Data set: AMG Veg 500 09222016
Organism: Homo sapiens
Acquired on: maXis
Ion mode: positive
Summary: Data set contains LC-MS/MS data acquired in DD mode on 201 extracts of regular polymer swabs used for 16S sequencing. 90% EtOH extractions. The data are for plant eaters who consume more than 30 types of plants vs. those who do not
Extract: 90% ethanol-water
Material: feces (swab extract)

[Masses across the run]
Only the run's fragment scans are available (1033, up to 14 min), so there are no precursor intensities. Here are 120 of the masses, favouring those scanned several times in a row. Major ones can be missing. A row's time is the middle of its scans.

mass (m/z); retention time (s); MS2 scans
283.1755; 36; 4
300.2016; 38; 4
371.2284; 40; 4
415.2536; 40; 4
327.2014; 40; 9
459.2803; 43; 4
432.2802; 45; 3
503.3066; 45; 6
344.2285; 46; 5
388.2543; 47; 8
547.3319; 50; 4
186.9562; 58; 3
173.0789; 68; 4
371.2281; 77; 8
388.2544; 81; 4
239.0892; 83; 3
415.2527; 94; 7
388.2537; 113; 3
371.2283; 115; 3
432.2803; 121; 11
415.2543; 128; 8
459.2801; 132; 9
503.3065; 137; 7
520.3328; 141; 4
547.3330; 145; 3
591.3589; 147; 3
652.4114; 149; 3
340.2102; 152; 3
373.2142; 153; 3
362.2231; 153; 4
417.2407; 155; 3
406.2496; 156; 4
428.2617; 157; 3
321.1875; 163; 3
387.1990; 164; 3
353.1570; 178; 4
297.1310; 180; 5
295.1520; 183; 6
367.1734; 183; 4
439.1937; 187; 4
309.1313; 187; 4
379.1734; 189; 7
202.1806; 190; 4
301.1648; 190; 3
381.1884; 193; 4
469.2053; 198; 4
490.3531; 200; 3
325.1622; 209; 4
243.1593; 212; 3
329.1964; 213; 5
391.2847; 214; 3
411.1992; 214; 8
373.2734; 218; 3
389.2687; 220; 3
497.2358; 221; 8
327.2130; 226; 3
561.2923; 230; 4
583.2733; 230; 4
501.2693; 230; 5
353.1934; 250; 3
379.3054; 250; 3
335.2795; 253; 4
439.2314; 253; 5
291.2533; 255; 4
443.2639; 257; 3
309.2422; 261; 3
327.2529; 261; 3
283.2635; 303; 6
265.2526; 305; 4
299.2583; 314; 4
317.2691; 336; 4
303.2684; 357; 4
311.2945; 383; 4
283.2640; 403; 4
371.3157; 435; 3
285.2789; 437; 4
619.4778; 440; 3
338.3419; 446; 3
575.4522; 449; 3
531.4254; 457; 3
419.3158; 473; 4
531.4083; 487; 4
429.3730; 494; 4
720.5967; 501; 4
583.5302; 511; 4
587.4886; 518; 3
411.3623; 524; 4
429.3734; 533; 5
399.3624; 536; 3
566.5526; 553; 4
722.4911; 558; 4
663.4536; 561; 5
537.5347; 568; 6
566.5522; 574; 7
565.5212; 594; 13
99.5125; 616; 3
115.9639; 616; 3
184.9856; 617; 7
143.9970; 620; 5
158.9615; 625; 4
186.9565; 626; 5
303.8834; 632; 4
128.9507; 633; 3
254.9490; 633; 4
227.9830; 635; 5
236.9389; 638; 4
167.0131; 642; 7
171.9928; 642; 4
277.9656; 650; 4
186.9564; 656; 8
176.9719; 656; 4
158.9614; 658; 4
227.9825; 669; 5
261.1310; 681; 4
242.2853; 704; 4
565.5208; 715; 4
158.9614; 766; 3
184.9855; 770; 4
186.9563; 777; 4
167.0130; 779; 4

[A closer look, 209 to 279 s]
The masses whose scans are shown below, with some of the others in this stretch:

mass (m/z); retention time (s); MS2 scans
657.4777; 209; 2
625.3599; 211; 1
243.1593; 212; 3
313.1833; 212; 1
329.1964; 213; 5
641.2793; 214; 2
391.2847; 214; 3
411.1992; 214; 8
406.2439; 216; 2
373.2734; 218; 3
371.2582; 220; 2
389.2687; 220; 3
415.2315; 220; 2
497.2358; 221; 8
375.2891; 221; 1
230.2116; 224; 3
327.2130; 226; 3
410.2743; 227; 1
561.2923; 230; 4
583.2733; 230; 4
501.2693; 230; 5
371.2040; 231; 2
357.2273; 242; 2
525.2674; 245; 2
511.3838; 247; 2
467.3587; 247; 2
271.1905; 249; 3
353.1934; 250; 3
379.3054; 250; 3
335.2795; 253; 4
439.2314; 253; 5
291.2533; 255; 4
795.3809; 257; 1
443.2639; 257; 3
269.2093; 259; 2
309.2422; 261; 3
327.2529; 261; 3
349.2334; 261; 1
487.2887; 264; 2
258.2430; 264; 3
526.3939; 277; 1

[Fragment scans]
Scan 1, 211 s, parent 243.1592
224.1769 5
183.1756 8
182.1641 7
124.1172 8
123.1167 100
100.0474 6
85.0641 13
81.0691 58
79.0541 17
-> Ion C13H23O4+, likely [M+H]+ of C13H22O4; structure open. Estimated probability 0.91.
Fragment ions: 123.1167: C9H15+; 85.0641: C5H9O+; 81.0691: C6H9+; 79.0541: C6H7+

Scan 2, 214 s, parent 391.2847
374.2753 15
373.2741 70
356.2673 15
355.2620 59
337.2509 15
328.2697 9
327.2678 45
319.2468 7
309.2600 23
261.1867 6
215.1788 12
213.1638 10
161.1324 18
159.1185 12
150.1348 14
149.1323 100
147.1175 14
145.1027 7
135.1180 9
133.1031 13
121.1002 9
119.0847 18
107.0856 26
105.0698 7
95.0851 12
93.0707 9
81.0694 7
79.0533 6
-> Ion C24H39O4+, likely [M+H]+ of C24H38O4; structure open. Estimated probability 0.96. Likely class: Steroids and steroid derivatives.
Fragment ions: 373.2741: C24H37O3+; 355.2620: C24H35O2+; 327.2678: C23H35O+; 215.1788: C16H23+; 213.1638: C16H21+; 161.1324: C12H17+; 149.1323: C11H17+; 147.1175: C11H15+; 121.1002: C9H13+; 119.0847: C9H11+; 107.0856: C8H11+; 105.0698: C8H9+; 95.0851: C7H11+; 93.0707: C7H9+; 81.0694: C6H9+; 79.0533: C6H7+
Ranked candidates for C24H38O4 [M+H]+: 12-Ketolithocholic acid, CC(CCC(=O)O)C1CCC2C3CCC4CC(O)CCC4(C)C3CC(=O)C12C 0.21; 3beta-Hydroxy-11-oxo-5beta-cholan-24-oic Acid, CC(CCC(=O)O)C1CCC2C3CCC4CC(O)CCC4(C)C3C(=O)CC12C 0.06; 3a,7k-chenodeoxy-cholic-acid, CC(CCC(=O)O)C1CCC2C3C(=O)CC4CC(O)CCC4(C)C3CCC12C 0.06; 7beta-Hydroxy-12-oxo-5beta-cholan-24-oic Acid, CC(CCC(=O)O)C1CCC2C3C(O)CC4CCCCC4(C)C3CC(=O)C12C 0.03; none of these 0.64

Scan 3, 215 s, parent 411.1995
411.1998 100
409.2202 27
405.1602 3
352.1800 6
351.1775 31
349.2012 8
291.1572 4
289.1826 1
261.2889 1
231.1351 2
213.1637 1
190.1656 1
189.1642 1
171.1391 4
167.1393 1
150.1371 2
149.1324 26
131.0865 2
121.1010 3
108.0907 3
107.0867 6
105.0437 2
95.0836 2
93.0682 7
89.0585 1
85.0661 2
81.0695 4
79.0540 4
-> Ion C19H32NaO8+, likely [M+Na]+ of C19H32O8; structure open. Estimated probability 0.97. Likely class: Carboxylic acids and derivatives.
Fragment ions: 411.1998: C19H32NaO8+ (precursor); 351.1775: C17H28NaO6+; 291.1572: C15H24NaO4+; 231.1351: C13H20NaO2+; 213.1637: C16H21+; 149.1324: C11H17+; 121.1010: C9H13+; 81.0695: C6H9+; 79.0540: C6H7+

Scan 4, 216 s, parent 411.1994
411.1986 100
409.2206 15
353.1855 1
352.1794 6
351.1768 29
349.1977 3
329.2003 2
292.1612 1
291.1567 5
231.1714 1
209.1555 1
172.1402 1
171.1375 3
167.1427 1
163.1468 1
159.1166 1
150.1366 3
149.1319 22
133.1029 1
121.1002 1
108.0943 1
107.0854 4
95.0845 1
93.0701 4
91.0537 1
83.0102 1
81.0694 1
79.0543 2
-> Ion C19H32NaO8+, likely [M+Na]+ of C19H32O8; structure open. Estimated probability 0.97. Likely class: Carboxylic acids and derivatives.
Fragment ions: 411.1986: C19H32NaO8+ (precursor); 351.1768: C17H28NaO6+; 349.1977: C18H30NaO5+; 291.1567: C15H24NaO4+; 171.1375: C10H19O2+; 149.1319: C11H17+; 121.1002: C9H13+; 107.0854: C8H11+; 95.0845: C7H11+; 93.0701: C7H9+; 79.0543: C6H7+

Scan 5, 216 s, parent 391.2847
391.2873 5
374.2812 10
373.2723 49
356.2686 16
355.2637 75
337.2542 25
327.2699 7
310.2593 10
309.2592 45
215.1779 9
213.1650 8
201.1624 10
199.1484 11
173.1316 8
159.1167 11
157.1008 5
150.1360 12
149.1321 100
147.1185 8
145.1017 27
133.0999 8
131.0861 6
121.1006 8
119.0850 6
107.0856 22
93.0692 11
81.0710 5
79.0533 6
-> Ion C24H39O4+, likely [M+H]+ of C24H38O4; structure open. Estimated probability 0.96. Likely class: Steroids and steroid derivatives.
Fragment ions: 391.2873: C24H39O4+ (precursor); 374.2812: C24H38O3+•; 373.2723: C24H37O3+; 355.2637: C24H35O2+; 199.1484: C15H19+; 173.1316: C13H17+; 159.1167: C12H15+; 157.1008: C12H13+; 149.1321: C11H17+; 145.1017: C11H13+; 131.0861: C10H11+; 121.1006: C9H13+; 119.0850: C9H11+; 107.0856: C8H11+; 93.0692: C7H9+; 79.0533: C6H7+
Ranked candidates for C24H38O4 [M+H]+: 12-Ketolithocholic acid, CC(CCC(=O)O)C1CCC2C3CCC4CC(O)CCC4(C)C3CC(=O)C12C 0.21; 3beta-Hydroxy-11-oxo-5beta-cholan-24-oic Acid, CC(CCC(=O)O)C1CCC2C3CCC4CC(O)CCC4(C)C3C(=O)CC12C 0.06; 3a,7k-chenodeoxy-cholic-acid, CC(CCC(=O)O)C1CCC2C3C(=O)CC4CC(O)CCC4(C)C3CCC12C 0.06; 7beta-Hydroxy-12-oxo-5beta-cholan-24-oic Acid, CC(CCC(=O)O)C1CCC2C3C(O)CC4CCCCC4(C)C3CC(=O)C12C 0.03; none of these 0.64

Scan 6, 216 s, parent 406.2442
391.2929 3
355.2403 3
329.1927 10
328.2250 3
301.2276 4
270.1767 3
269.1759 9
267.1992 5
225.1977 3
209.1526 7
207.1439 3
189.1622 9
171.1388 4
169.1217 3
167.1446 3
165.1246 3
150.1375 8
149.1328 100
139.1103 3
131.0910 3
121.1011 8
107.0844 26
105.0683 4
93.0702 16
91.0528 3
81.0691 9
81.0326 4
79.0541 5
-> Elutes with scan 3, and the two masses fit one molecule, C19H32O8, as [M+Na]+ there and [M+NH4]+ here. The ion is then C19H36NO8+.
Fragment ions: 209.1526: C13H21O2+; 171.1388: C10H19O2+; 149.1328: C11H17+; 121.1011: C9H13+; 93.0702: C7H9+; 81.0691: C6H9+; 81.0326: C5H5O+; 79.0541: C6H7+

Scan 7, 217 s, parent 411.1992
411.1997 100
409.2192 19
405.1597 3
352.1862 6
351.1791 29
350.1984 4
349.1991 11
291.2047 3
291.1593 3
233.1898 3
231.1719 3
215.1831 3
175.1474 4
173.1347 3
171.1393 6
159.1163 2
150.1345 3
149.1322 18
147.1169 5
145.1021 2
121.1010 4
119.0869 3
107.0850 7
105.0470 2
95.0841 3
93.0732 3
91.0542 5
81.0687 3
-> Ion C19H32NaO8+, likely [M+Na]+ of C19H32O8; structure open. Estimated probability 0.93. Likely class: Carboxylic acids and derivatives.
Fragment ions: 411.1997: C19H32NaO8+ (precursor); 349.1991: C18H30NaO5+; 291.1593: C17H23O4+; 233.1898: C16H25O+; 231.1719: C14H24NaO+; 175.1474: C13H19+; 159.1163: C12H15+; 149.1322: C11H17+; 147.1169: C11H15+; 145.1021: C11H13+; 121.1010: C9H13+; 107.0850: C8H11+; 91.0542: C7H7+

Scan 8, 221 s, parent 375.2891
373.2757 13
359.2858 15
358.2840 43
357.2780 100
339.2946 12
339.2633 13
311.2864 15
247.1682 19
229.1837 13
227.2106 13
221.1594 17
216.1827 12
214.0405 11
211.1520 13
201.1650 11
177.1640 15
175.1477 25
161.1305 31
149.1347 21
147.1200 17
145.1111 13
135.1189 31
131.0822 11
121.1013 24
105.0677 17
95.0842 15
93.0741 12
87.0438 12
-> Ion formula C24H39O3+; adduct and structure open.

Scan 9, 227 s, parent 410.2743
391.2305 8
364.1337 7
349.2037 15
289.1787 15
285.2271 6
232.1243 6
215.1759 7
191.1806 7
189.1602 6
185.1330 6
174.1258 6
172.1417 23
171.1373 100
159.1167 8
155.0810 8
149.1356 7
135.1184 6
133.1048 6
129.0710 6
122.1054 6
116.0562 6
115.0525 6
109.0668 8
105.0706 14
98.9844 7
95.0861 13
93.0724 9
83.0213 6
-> Small ions: 159.1167 C12H15+, 95.0861 C7H11+.

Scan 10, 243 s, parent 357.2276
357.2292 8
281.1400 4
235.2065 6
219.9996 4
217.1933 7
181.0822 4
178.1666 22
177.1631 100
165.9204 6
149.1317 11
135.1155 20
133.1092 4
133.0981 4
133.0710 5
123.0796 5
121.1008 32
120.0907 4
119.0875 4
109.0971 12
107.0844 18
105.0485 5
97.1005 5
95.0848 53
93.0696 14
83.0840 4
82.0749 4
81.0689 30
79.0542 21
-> Ion C19H33O6+, likely [M+H]+ of C19H32O6; structure open. Estimated probability 0.95.
Fragment ions: 235.2065: C16H27O+; 177.1631: C13H21+; 149.1317: C11H17+; 123.0796: C8H11O+; 121.1008: C9H13+; 97.1005: C7H13+; 95.0848: C7H11+; 93.0696: C7H9+; 81.0689: C6H9+; 79.0542: C6H7+

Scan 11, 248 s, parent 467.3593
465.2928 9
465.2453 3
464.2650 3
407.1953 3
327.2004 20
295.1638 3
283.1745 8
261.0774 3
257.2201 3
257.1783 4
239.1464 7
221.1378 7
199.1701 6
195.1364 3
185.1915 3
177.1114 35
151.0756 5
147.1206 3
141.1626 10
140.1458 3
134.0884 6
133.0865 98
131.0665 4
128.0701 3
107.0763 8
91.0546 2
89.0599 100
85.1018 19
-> Ion C24H51O8+, likely [M+H]+ of C24H50O8; structure open. Estimated probability 0.95. Likely class: Organooxygen compounds.
Fragment ions: 327.2004: C14H31O8+; 283.1745: C12H27O7+; 221.1378: C10H21O5+; 199.1701: C12H23O2+; 177.1114: C8H17O4+; 151.0756: C9H11O2+; 133.0865: C6H13O3+; 89.0599: C4H9O2+; 85.1018: C6H13+
Ranked candidates for C24H50O8 [M+H]+: CCCCCCCCCCOCCOCCOCCOCCOCCOCCOCCO 0.47; none of these 0.53

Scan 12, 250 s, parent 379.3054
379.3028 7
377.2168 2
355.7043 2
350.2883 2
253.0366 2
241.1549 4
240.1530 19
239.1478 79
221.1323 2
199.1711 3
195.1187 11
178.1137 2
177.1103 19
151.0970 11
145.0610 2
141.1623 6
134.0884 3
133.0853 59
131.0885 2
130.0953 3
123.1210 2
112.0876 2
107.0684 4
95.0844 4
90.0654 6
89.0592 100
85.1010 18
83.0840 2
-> Ion C20H43O6+, likely [M+H]+ of C20H42O6; structure open. Estimated probability 0.98. Likely class: Organooxygen compounds.
Fragment ions: 379.3028: C20H43O6+ (precursor); 239.1478: C10H23O6+; 151.0970: C6H15O4+; 133.0853: C6H13O3+; 89.0592: C4H9O2+; 85.1010: C6H13+
Ranked candidates for C20H42O6 [M+H]+: 2-[2-[2-[2-(2-decoxyethoxy)ethoxy]ethoxy]ethoxy]ethanol, CCCCCCCCCCOCCOCCOCCOCCOCCO 0.43; CCCCCCCCC(C)OCCOCCOCCOCCOCCO 0.17; CCCCCCC(C)CCOCCOCCOCCOCCOCCO 0.04; none of these 0.36

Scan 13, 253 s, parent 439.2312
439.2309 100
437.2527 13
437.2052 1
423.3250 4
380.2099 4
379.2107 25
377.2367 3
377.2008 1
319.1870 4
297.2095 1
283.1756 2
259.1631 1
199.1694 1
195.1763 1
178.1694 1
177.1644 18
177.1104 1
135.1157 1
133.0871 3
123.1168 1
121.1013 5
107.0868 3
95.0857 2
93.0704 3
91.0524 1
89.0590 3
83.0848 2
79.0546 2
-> Ion C21H36NaO8+, likely [M+Na]+ of C21H36O8; structure open. Estimated probability 0.96. Likely class: Carboxylic acids and derivatives.
Fragment ions: 439.2309: C21H36NaO8+ (precursor); 379.2107: C21H31O6+; 319.1870: C17H28NaO4+; 283.1756: C12H27O7+; 177.1644: C13H21+; 123.1168: C9H15+; 121.1013: C9H13+; 95.0857: C7H11+; 93.0704: C7H9+; 89.0590: C4H9O2+; 83.0848: C6H11+; 79.0546: C6H7+

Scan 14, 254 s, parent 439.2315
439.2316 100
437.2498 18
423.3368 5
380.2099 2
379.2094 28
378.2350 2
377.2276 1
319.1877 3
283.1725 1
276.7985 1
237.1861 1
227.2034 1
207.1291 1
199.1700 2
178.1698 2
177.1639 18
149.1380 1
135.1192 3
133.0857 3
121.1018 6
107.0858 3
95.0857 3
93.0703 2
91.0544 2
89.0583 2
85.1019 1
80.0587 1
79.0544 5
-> Ion C21H36NaO8+, likely [M+Na]+ of C21H36O8; structure open. Estimated probability 0.95. Likely class: Carboxylic acids and derivatives.
Fragment ions: 439.2316: C21H36NaO8+ (precursor); 379.2094: C19H32NaO6+; 319.1877: C17H28NaO4+; 199.1700: C12H23O2+; 177.1639: C13H21+; 133.0857: C6H13O3+; 121.1018: C9H13+; 107.0858: C8H11+; 95.0857: C7H11+; 93.0703: C7H9+; 91.0544: C7H7+; 85.1019: C6H13+; 79.0544: C6H7+

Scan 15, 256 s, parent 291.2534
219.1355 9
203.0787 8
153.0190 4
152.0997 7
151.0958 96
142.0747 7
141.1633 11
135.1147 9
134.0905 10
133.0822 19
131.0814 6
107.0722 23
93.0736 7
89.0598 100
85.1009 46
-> Ion C16H35O4+, likely [M+H]+ of C16H34O4; structure open. Estimated probability 0.96. Likely class: Organooxygen compounds.
Fragment ions: 151.0958: C6H15O4+; 141.1633: C10H21+; 85.1009: C6H13+

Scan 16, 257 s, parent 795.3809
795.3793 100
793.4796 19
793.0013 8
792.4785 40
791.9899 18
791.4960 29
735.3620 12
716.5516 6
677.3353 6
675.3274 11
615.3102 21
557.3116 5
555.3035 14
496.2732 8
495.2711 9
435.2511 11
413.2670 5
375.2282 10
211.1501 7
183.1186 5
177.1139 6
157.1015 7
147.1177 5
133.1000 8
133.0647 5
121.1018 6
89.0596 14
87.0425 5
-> Neutral losses: C2H4O2 to 735.3620. Small ions: 157.1015 C12H13+, 121.1018 C9H13+, 89.0596 C4H9O2+. Often a marker: 89.0596 (polyethylene glycol unit); isomers are possible.

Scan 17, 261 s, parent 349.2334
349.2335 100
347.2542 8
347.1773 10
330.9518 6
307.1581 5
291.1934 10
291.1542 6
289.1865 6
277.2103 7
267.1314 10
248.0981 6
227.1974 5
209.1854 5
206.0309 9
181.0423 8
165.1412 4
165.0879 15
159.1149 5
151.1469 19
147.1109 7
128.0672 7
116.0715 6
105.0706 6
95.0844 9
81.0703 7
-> Ion formula C19H34NaO4+; adduct and structure open. Another ion of the same compound would help confirm this.

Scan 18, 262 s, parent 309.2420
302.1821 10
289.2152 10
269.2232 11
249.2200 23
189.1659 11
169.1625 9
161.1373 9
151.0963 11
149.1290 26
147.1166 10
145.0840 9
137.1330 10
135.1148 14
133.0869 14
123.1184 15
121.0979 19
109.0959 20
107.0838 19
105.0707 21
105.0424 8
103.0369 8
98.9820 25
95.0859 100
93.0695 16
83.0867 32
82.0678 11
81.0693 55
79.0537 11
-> Ion formula C19H33O3+; adduct and structure open.

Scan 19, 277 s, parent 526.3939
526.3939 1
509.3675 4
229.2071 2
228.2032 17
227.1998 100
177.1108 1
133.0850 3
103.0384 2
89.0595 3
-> [M+NH4]+ of C26H52O9; probably CCCCCCCCCCCC(=O)OCCOCCOCCOCCOCCOCCOCCO or a near isomer. Estimated probability 0.73. Likely class: Fatty Acyls.
Fragment ions: 526.3939: C26H56NO9+ (precursor); 227.1998: C14H27O2+

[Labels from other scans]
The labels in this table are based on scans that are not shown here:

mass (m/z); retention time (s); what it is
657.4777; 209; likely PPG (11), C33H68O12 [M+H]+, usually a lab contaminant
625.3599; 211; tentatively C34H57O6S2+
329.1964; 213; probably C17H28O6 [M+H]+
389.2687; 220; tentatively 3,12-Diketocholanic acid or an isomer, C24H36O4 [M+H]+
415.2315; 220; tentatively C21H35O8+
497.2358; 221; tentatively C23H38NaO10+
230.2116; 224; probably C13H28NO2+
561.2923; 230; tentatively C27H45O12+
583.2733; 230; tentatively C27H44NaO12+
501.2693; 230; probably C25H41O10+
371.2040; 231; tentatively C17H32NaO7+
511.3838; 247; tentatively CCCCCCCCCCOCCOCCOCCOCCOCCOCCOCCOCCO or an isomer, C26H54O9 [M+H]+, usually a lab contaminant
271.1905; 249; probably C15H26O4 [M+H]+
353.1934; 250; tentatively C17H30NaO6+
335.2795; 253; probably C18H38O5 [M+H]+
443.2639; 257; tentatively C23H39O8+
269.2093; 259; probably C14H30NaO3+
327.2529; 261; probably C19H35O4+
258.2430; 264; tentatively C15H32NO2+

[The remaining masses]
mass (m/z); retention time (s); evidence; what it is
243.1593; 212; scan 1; probably C13H22O4 [M+H]+
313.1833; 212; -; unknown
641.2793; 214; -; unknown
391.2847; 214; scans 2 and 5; probably C24H38O4 [M+H]+
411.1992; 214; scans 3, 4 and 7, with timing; probably [M+Na]+ of the molecule that gives 406.2439 (C19H32O8)
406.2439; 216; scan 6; probably C19H32O8 [M+NH4]+
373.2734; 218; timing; probably [M+H-H2O]+ of the molecule that gives 391.2847 (C24H38O4)
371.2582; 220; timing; probably [M+H-H2O]+ of the molecule that gives 389.2687 (tentatively 3,12-Diketocholanic acid or an isomer)
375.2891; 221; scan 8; probably C24H39O3+
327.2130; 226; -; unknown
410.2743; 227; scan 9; unknown
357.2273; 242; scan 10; probably C19H32O6 [M+H]+
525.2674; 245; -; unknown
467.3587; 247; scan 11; probably C24H50O8 [M+H]+
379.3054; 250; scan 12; probably C20H42O6 [M+H]+
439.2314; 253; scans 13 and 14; probably C21H36O8 [M+Na]+
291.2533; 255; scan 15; probably C16H34O4 [M+H]+
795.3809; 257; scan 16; unknown
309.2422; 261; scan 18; probably C19H33O3+
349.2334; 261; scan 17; probably C19H34NaO4+
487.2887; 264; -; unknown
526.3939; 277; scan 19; likely CCCCCCCCCCCC(=O)OCCOCCOCCOCCOCCOCCOCCO or an isomer, C26H52O9 [M+NH4]+, usually a lab contaminant

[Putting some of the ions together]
- At 214 s, 2 masses probably come from one molecule, C24H38O4: 391.2847 [M+H]+ and 373.2734 [M+H-H2O]+.
- At 216 s, 2 masses probably come from one molecule, C19H32O8: 406.2439 [M+NH4]+ and 411.1992 [M+Na]+.
- At 220 s, 2 masses probably come from one molecule, tentatively 3,12-Diketocholanic acid or an isomer (C24H36O4): 389.2687 [M+H]+ and 371.2582 [M+H-H2O]+.